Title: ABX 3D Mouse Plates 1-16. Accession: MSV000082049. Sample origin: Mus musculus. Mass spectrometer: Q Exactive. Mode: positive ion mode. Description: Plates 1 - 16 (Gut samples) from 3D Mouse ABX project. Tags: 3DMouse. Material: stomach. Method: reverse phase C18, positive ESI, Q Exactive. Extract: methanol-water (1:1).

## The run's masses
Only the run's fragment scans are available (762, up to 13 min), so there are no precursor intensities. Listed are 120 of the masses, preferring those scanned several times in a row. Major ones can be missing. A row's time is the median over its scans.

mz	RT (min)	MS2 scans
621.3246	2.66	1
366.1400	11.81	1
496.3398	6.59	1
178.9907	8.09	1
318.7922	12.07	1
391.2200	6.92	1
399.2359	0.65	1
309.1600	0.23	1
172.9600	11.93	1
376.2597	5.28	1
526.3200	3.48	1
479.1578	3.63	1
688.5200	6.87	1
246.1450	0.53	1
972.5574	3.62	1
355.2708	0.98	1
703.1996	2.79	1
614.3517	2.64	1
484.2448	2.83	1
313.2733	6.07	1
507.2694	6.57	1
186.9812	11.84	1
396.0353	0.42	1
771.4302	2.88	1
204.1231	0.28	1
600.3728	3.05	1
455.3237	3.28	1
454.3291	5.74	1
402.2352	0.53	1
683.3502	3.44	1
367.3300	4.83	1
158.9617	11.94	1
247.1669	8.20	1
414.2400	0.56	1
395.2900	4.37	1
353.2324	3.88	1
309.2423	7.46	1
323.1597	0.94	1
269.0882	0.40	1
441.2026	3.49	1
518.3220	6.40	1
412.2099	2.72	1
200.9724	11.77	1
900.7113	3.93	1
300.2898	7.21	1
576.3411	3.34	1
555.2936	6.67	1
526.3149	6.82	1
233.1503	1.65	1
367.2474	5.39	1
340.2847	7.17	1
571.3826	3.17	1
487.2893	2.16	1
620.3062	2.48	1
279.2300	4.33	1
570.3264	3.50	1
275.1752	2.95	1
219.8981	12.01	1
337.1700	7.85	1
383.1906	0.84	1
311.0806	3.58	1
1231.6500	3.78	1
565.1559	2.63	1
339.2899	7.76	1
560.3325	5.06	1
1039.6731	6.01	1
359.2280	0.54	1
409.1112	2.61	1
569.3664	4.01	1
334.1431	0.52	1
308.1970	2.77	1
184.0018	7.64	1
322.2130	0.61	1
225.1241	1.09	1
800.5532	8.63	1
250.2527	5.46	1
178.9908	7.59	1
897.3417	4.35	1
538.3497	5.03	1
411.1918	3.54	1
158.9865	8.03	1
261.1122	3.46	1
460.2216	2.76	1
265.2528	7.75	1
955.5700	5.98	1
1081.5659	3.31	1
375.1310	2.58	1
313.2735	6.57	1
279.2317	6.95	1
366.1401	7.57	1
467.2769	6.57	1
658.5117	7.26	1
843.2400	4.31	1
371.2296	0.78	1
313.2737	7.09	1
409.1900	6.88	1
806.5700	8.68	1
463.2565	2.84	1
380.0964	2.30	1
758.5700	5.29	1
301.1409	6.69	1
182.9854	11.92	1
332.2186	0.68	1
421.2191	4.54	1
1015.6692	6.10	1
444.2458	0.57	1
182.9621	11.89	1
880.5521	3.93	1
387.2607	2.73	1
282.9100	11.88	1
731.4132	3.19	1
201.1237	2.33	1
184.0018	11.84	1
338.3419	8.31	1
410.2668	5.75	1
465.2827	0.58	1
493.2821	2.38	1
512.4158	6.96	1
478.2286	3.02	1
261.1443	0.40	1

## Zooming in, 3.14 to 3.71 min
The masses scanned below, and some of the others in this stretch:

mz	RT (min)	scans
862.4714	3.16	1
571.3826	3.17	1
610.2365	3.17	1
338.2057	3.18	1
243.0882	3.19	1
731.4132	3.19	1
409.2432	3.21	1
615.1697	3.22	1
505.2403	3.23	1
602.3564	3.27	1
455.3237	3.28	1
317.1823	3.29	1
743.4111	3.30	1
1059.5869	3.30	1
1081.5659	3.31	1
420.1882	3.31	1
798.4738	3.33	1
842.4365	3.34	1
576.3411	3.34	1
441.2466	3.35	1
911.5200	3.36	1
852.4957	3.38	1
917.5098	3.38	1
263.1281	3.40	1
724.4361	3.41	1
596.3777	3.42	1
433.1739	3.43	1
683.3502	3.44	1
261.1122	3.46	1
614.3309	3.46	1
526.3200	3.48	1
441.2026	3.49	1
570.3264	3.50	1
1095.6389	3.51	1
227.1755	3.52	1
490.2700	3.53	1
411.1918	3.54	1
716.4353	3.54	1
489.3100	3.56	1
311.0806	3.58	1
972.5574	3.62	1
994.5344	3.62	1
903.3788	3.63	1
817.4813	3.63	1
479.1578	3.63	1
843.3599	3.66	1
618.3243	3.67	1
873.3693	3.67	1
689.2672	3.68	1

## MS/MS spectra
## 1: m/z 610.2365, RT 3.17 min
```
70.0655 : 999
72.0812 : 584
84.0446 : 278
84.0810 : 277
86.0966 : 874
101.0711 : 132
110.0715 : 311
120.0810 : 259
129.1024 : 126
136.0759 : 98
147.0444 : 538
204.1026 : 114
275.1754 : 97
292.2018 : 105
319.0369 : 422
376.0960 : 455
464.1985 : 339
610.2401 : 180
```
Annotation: Low-mass fragments fit 136.0759 C8H10NO+, 120.0810 C8H10N+, 110.0715 C5H8N3+, 101.0711 C4H9N2O+, 86.0966 C5H12N+, 84.0810 C5H10N+, 84.0446 C4H6NO+, 72.0812 C4H10N+, 70.0655 C4H8N+. Often a marker: 120.0810 (phenylalanine immonium), 110.0715 (histidine immonium), 86.0966 (leucine or isoleucine immonium); isomers are possible. Candidate ion formulas, none certain: C26H36N5O12+, score 0.08. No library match.

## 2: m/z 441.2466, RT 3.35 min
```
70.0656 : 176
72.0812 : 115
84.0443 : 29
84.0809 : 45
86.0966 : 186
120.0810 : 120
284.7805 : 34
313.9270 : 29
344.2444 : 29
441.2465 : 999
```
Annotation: A weak lead: PC 11:0, C19H38NO8P, [M+H]+. The selected precursor is its M+1 isotope peak.

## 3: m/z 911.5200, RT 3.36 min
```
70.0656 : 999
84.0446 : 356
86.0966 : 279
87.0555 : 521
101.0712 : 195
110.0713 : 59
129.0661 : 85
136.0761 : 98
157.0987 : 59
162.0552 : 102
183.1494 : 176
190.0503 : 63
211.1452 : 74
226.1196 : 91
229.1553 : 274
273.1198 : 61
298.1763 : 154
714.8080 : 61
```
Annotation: Low-mass fragments fit 136.0761 C8H10NO+, 129.0661 C5H9N2O2+, 110.0713 C5H8N3+, 101.0712 C4H9N2O+, 87.0555 C3H7N2O+, 86.0966 C5H12N+, 84.0446 C4H6NO+, 70.0656 C4H8N+. Often a marker: 86.0966 (leucine or isoleucine immonium), 84.0446 (glutamate or glutamine fragment), 70.0656 (proline immonium); isomers are possible. No confident formula. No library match.

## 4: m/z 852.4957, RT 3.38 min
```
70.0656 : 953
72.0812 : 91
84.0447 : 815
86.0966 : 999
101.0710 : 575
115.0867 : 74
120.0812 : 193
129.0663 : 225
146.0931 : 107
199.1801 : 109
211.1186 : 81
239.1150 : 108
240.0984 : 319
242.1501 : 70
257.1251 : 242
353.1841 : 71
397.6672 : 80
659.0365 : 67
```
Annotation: Low-mass fragments fit 129.0663 C5H9N2O2+, 120.0812 C8H10N+, 115.0867 C5H11N2O+, 101.0710 C4H9N2O+, 86.0966 C5H12N+, 84.0447 C4H6NO+, 72.0812 C4H10N+, 70.0656 C4H8N+. Often a marker: 120.0812 (phenylalanine immonium), 86.0966 (leucine or isoleucine immonium), 84.0447 (glutamate or glutamine fragment); isomers are possible. No confident formula. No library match.

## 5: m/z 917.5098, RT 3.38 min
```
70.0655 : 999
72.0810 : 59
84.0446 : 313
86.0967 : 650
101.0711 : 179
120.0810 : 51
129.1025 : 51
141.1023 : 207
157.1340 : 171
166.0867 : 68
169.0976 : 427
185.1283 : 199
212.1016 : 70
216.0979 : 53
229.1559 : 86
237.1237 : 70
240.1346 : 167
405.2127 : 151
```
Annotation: Low-mass fragments fit 169.0976 C8H13N2O2+, 157.1340 C8H17N2O+, 129.1025 C6H13N2O+, 120.0810 C8H10N+, 101.0711 C4H9N2O+, 86.0967 C5H12N+, 84.0446 C4H6NO+, 72.0810 C4H10N+, 70.0655 C4H8N+. Often a marker: 86.0967 (leucine or isoleucine immonium), 84.0446 (glutamate or glutamine fragment), 70.0655 (proline immonium); isomers are possible. No confident formula. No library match.

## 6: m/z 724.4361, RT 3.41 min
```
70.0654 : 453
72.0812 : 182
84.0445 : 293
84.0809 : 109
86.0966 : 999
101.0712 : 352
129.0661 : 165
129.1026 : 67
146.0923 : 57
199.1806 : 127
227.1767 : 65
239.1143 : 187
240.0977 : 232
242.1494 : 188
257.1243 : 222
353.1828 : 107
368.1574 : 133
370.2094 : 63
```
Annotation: Low-mass fragments fit 146.0923 C5H12N3O2+, 129.1026 C6H13N2O+, 129.0661 C5H9N2O2+, 101.0712 C4H9N2O+, 86.0966 C5H12N+, 84.0809 C5H10N+, 84.0445 C4H6NO+, 72.0812 C4H10N+, 70.0654 C4H8N+. Often a marker: 86.0966 (leucine or isoleucine immonium), 84.0445 (glutamate or glutamine fragment), 70.0654 (proline immonium); isomers are possible. No confident formula. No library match.

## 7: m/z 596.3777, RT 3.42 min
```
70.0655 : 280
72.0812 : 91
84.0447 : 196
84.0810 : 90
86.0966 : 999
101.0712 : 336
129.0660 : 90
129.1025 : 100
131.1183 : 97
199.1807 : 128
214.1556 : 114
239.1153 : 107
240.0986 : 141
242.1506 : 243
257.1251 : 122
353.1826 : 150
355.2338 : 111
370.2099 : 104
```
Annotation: Low-mass fragments fit 131.1183 C6H15N2O+, 129.1025 C6H13N2O+, 129.0660 C5H9N2O2+, 101.0712 C4H9N2O+, 86.0966 C5H12N+, 84.0810 C5H10N+, 84.0447 C4H6NO+, 72.0812 C4H10N+, 70.0655 C4H8N+. Often a marker: 86.0966 (leucine or isoleucine immonium), 84.0447 (glutamate or glutamine fragment), 70.0655 (proline immonium); isomers are possible. No confident formula. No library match.

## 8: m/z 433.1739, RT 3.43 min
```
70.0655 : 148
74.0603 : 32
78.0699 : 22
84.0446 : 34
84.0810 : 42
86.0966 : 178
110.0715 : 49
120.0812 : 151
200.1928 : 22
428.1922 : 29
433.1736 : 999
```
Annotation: Ion formula probably C23H26N2NaO5+.
Annotated peaks:
70.0655 C4H8N+
74.0603 C3H8NO+
84.0446 C4H6NO+
84.0810 C5H10N+
86.0966 C5H12N+
120.0812 C8H10N+
433.1736 C23H26N2NaO5+ (precursor)

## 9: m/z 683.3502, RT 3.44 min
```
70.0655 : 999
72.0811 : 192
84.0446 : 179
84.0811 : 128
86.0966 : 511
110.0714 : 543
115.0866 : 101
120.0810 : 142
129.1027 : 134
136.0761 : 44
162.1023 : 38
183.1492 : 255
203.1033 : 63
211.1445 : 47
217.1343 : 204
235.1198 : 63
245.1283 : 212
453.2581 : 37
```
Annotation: Low-mass fragments fit 129.1027 C6H13N2O+, 120.0810 C8H10N+, 115.0866 C5H11N2O+, 110.0714 C5H8N3+, 86.0966 C5H12N+, 84.0811 C5H10N+, 84.0446 C4H6NO+, 72.0811 C4H10N+, 70.0655 C4H8N+. Often a marker: 110.0714 (histidine immonium), 86.0966 (leucine or isoleucine immonium), 84.0446 (glutamate or glutamine fragment); isomers are possible. No confident formula. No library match.

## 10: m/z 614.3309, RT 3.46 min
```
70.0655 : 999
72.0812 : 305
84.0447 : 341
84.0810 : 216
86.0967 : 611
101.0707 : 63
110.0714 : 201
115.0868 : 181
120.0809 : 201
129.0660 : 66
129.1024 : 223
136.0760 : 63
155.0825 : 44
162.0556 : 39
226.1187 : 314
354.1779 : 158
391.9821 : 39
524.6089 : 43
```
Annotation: Low-mass fragments fit 136.0760 C8H10NO+, 129.1024 C6H13N2O+, 129.0660 C5H9N2O2+, 120.0809 C8H10N+, 115.0868 C5H11N2O+, 110.0714 C5H8N3+, 101.0707 C4H9N2O+, 86.0967 C5H12N+, 84.0810 C5H10N+, 84.0447 C4H6NO+, 72.0812 C4H10N+, 70.0655 C4H8N+. Often a marker: 120.0809 (phenylalanine immonium), 110.0714 (histidine immonium), 86.0967 (leucine or isoleucine immonium); isomers are possible. No confident formula. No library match.

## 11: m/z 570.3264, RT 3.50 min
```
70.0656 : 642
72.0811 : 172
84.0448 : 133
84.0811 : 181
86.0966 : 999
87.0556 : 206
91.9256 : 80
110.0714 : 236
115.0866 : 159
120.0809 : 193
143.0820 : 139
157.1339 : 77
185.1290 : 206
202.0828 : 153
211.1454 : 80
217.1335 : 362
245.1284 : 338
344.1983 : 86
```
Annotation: Low-mass fragments fit 157.1339 C8H17N2O+, 143.0820 C6H11N2O2+, 120.0809 C8H10N+, 115.0866 C5H11N2O+, 110.0714 C5H8N3+, 87.0556 C3H7N2O+, 86.0966 C5H12N+, 84.0811 C5H10N+, 84.0448 C4H6NO+, 72.0811 C4H10N+, 70.0656 C4H8N+. Often a marker: 120.0809 (phenylalanine immonium), 110.0714 (histidine immonium), 84.0811 (lysine or pipecolate immonium); isomers are possible. No confident formula. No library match.

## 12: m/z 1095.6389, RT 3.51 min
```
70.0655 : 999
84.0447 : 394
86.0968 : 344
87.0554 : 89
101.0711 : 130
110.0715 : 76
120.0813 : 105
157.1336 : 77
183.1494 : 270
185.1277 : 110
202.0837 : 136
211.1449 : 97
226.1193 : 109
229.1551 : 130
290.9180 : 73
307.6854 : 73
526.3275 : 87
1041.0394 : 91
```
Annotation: Low-mass fragments fit 120.0813 C8H10N+, 110.0715 C5H8N3+, 101.0711 C4H9N2O+, 87.0554 C3H7N2O+, 86.0968 C5H12N+, 84.0447 C4H6NO+, 70.0655 C4H8N+. Often a marker: 86.0968 (leucine or isoleucine immonium), 84.0447 (glutamate or glutamine fragment), 70.0655 (proline immonium); isomers are possible. No confident formula. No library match.

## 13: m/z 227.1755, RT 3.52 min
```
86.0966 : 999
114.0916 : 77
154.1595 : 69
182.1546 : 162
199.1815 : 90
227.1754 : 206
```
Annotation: [M+H]+ of C12H22N2O2; a weak lead is Cyclo(L-leucyl-leucyl), CC(C)CC1NC(=O)C(CC(C)C)NC1=O or something close to it.
Annotated peaks:
86.0966 C5H12N+
114.0916 C6H12NO+
154.1595 C10H20N+ loss of C2H3NO2
182.1546 C11H20NO+ loss of CH3NO
199.1815 C11H23N2O+ loss of CO
227.1754 C12H23N2O2+ (precursor)

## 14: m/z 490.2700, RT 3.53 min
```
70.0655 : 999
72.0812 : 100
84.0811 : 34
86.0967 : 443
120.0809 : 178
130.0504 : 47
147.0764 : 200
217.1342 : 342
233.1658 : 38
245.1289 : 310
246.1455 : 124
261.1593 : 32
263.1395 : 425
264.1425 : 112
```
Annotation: Low-mass fragments fit 147.0764 C5H11N2O3+, 120.0809 C8H10N+, 86.0967 C5H12N+, 72.0812 C4H10N+, 70.0655 C4H8N+. Often a marker: 120.0809 (phenylalanine immonium), 86.0967 (leucine or isoleucine immonium), 70.0655 (proline immonium); isomers are possible. Candidate ion formulas, none certain: C29H36N3O4+, score 0.43; C21H40N5O6S+, score 0.10. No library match.

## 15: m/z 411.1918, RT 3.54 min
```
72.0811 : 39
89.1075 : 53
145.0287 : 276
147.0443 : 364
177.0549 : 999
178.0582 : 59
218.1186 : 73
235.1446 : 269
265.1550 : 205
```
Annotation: Likely COc1cc(C=CC(=O)NCCCCNC(=O)C=Cc2ccc(O)cc2)ccc1O (C23H26N2O5, [M+H]+). Likely class: Cinnamic acids and derivatives.
Candidates for C23H26N2O5 [M+H]+, with the chance of each:
0.73 COc1cc(C=CC(=O)NCCCCNC(=O)C=Cc2ccc(O)cc2)ccc1O
0.04 Coumaroyl feruloylputrescine, COc1cc(C=CC(=O)N(CCCCN)C(=O)C=Cc2ccc(O)cc2)ccc1O
0.23 not listed
Annotated peaks:
89.1075 C4H13N2+
145.0287 C9H5O2+
147.0443 C9H7O2+ coumaroyl acylium
177.0549 C10H9O3+ feruloyl acylium
218.1186 C13H16NO2+ (piece *CCCCNC(=O)C=Cc1ccc(O)cc1)
235.1446 C13H19N2O2+ (piece *NCCCCNC(=O)C=Cc1ccc(O)cc1)
265.1550 C14H21N2O3+

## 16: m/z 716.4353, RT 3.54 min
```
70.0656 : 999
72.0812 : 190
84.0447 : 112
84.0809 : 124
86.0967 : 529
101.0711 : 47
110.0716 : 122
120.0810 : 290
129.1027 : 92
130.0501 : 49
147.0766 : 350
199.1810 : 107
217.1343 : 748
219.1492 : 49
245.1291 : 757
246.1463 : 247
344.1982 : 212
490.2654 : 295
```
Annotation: Ion C36H58N7O8+, likely [M+H]+ of C36H57N7O8; structure open.
Annotated peaks:
70.0656 C4H8N+
72.0812 C4H10N+
84.0447 C4H6NO+
84.0809 C5H10N+
86.0967 C5H12N+
101.0711 C4H9N2O+
110.0716 C5H8N3+
120.0810 C8H10N+
129.1027 C6H13N2O+
130.0501 C5H8NO3+
147.0766 C5H11N2O3+
199.1810 C11H23N2O+
217.1343 C13H17N2O+
219.1492 C13H19N2O+
245.1291 C14H17N2O2+
344.1982 C19H26N3O3+

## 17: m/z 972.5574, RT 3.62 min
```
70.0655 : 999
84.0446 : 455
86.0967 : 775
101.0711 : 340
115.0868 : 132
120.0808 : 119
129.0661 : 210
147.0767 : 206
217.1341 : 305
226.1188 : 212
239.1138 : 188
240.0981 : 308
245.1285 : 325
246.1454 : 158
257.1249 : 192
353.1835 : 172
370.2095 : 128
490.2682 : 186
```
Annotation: Ion formula probably C46H74N11O12+. A better scan would help confirm this.
Annotated peaks:
70.0655 C4H8N+
84.0446 C4H6NO+
86.0967 C5H12N+
101.0711 C4H9N2O+
115.0868 C5H11N2O+
120.0808 C8H10N+
129.0661 C5H9N2O2+
147.0767 C5H11N2O3+
217.1341 C13H17N2O+
226.1188 C10H16N3O3+
240.0981 C10H14N3O4+
245.1285 C14H17N2O2+

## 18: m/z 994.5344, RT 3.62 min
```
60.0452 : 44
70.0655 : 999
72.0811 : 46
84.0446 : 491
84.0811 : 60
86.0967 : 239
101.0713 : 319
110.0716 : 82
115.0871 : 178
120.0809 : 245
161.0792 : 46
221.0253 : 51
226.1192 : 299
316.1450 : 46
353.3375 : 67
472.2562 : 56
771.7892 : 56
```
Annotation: Ion C46H73N11NaO12+, likely [M+Na]+ of C46H73N11O12; structure open. This ion alone may not settle the call.
Annotated peaks:
60.0452 C2H6NO+
70.0655 C4H8N+
72.0811 C4H10N+
84.0446 C4H6NO+
84.0811 C5H10N+
86.0967 C5H12N+
101.0713 C4H9N2O+
110.0716 C5H8N3+
115.0871 C5H11N2O+
120.0809 C8H10N+
226.1192 C10H16N3O3+
353.3375 C17H42N6Na+

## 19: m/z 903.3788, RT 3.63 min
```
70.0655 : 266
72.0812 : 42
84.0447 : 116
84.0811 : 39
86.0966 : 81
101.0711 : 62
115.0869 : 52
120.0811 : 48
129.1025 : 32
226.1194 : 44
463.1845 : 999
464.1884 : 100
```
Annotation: [2M+Na]+ of C24H28N2O6; best candidate, uncertain: Diferuloyl putrescine, COc1cc(C=CC(=O)NCCCCNC(=O)C=Cc2ccc(O)c(OC)c2)ccc1O. This ion alone may not settle the call.
Annotated peaks:
70.0655 C4H8N+
72.0812 C4H10N+
84.0447 C4H6NO+
86.0966 C5H12N+
101.0711 C4H9N2O+
115.0869 C5H11N2O+
120.0811 C8H10N+
226.1194 C10H16N3O3+

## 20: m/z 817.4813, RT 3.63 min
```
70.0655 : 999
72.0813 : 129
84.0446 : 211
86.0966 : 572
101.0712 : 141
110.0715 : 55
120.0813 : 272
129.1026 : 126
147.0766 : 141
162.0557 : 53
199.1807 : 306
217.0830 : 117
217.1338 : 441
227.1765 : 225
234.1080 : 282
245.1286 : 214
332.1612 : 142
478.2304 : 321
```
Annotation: Ion formula probably C40H65N8O10+.
Annotated peaks:
70.0655 C4H8N+
72.0813 C4H10N+
84.0446 C4H6NO+
86.0966 C5H12N+
101.0712 C4H9N2O+
110.0715 C5H8N3+
120.0813 C8H10N+
129.1026 C6H13N2O+
147.0766 C5H11N2O3+
162.0557 C9H8NO2+
199.1807 C11H23N2O+
217.1338 C13H17N2O+
227.1765 C12H23N2O2+
234.1080 C8H16N3O5+
245.1286 C14H17N2O2+
478.2304 C22H32N5O7+

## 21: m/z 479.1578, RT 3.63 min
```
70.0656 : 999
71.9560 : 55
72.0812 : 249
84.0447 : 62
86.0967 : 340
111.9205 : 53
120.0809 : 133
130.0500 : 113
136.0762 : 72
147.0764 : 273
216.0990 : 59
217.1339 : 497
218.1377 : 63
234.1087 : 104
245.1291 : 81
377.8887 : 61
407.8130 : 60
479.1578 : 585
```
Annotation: Comes out with scan 19, and the two masses fit one molecule, C24H28N2O6, as [2M+Na]+ there and [M+K]+ here. Likely Diferuloyl putrescine, COc1cc(C=CC(=O)NCCCCNC(=O)C=Cc2ccc(O)c(OC)c2)ccc1O (C24H28N2O6, [M+K]+). This ion alone may not settle the call.
Annotated peaks:
70.0656 C4H8N+
72.0812 C4H10N+
84.0447 C4H6NO+
86.0967 C5H12N+
120.0809 C8H10N+
130.0500 C5H8NO3+
136.0762 C8H10NO+
147.0764 C5H11N2O3+
216.0990 C8H19KNO3+
217.1339 C13H17N2O+
245.1291 C14H17N2O2+
479.1578 C24H28KN2O6+ (precursor)

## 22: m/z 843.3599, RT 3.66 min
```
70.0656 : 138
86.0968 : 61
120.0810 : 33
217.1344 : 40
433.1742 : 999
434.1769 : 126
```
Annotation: Ion formula probably C46H52N4NaO10+.
Annotated peaks:
70.0656 C4H8N+
86.0968 C5H12N+
217.1344 C13H17N2O+

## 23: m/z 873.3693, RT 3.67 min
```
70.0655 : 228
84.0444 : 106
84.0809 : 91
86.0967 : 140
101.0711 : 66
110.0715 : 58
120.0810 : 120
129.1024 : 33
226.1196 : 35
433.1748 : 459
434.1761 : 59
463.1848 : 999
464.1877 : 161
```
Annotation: Low-mass fragments fit 120.0810 C8H10N+, 110.0715 C5H8N3+, 101.0711 C4H9N2O+, 86.0967 C5H12N+, 84.0809 C5H10N+, 84.0444 C4H6NO+, 70.0655 C4H8N+. Often a marker: 70.0655 (proline immonium); isomers are possible. No confident formula. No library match.

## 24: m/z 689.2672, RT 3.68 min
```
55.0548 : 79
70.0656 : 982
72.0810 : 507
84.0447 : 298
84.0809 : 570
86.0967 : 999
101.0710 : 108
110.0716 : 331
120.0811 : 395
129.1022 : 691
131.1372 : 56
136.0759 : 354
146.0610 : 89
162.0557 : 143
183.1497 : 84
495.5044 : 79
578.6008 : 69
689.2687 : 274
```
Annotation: Low-mass fragments fit 136.0759 C8H10NO+, 120.0811 C8H10N+, 101.0710 C4H9N2O+, 86.0967 C5H12N+, 84.0809 C5H10N+, 84.0447 C4H6NO+, 72.0810 C4H10N+, 70.0656 C4H8N+, 55.0548 C4H7+. Often a marker: 136.0759 (tyrosine immonium), 120.0811 (phenylalanine immonium), 86.0967 (leucine or isoleucine immonium); isomers are possible. No confident formula. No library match.

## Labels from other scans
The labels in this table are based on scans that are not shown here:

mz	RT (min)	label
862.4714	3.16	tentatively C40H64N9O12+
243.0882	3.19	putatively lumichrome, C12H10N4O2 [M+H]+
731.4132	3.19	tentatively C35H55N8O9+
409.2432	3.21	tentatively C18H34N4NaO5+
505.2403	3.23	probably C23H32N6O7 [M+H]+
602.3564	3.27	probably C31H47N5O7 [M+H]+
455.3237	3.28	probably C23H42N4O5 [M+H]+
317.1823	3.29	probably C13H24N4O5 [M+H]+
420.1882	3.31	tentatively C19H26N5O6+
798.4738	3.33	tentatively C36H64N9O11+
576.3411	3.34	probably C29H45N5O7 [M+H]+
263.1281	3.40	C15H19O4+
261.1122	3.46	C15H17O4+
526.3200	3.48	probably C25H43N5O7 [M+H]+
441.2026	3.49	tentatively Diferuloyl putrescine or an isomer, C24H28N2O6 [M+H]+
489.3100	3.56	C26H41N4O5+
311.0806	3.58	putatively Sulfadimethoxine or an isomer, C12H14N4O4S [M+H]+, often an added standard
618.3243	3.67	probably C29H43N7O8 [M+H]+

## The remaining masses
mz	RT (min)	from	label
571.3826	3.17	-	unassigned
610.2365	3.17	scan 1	unassigned
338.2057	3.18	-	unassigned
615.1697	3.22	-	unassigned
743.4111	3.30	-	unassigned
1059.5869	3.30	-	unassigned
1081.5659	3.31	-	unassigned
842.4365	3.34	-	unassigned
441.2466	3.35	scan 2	perhaps an isotope peak of C19H39NO8P+
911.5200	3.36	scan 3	unassigned
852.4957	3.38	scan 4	unassigned
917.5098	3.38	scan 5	unassigned
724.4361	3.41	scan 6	unassigned
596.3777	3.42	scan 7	unassigned
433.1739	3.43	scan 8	tentatively C23H26N2NaO5+
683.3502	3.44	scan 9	unassigned
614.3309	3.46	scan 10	unassigned
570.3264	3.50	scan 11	unassigned
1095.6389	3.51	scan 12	unassigned
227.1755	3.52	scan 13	tentatively Cyclo(L-leucyl-leucyl) or an isomer, C12H22N2O2 [M+H]+
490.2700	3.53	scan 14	unassigned
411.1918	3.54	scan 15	likely COc1cc(C=CC(=O)NCCCCNC(=O)C=Cc2ccc(O)cc2)ccc1O, C23H26N2O5 [M+H]+
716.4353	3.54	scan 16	probably C36H57N7O8 [M+H]+
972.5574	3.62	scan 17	tentatively C46H74N11O12+
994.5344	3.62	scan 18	probably C46H73N11O12 [M+Na]+
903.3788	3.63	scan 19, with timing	probably [2M+Na]+ of the molecule that gives 479.1578 (likely Diferuloyl putrescine)
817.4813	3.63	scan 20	tentatively C40H65N8O10+
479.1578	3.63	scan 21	likely Diferuloyl putrescine, C24H28N2O6 [M+K]+
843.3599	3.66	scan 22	tentatively C46H52N4NaO10+
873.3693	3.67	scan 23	unassigned
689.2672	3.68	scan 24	unassigned

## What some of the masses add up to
- At 3.63 min, 2 masses probably come from one molecule, likely Diferuloyl putrescine (C24H28N2O6): 479.1578 [M+K]+ and 903.3788 [2M+Na]+.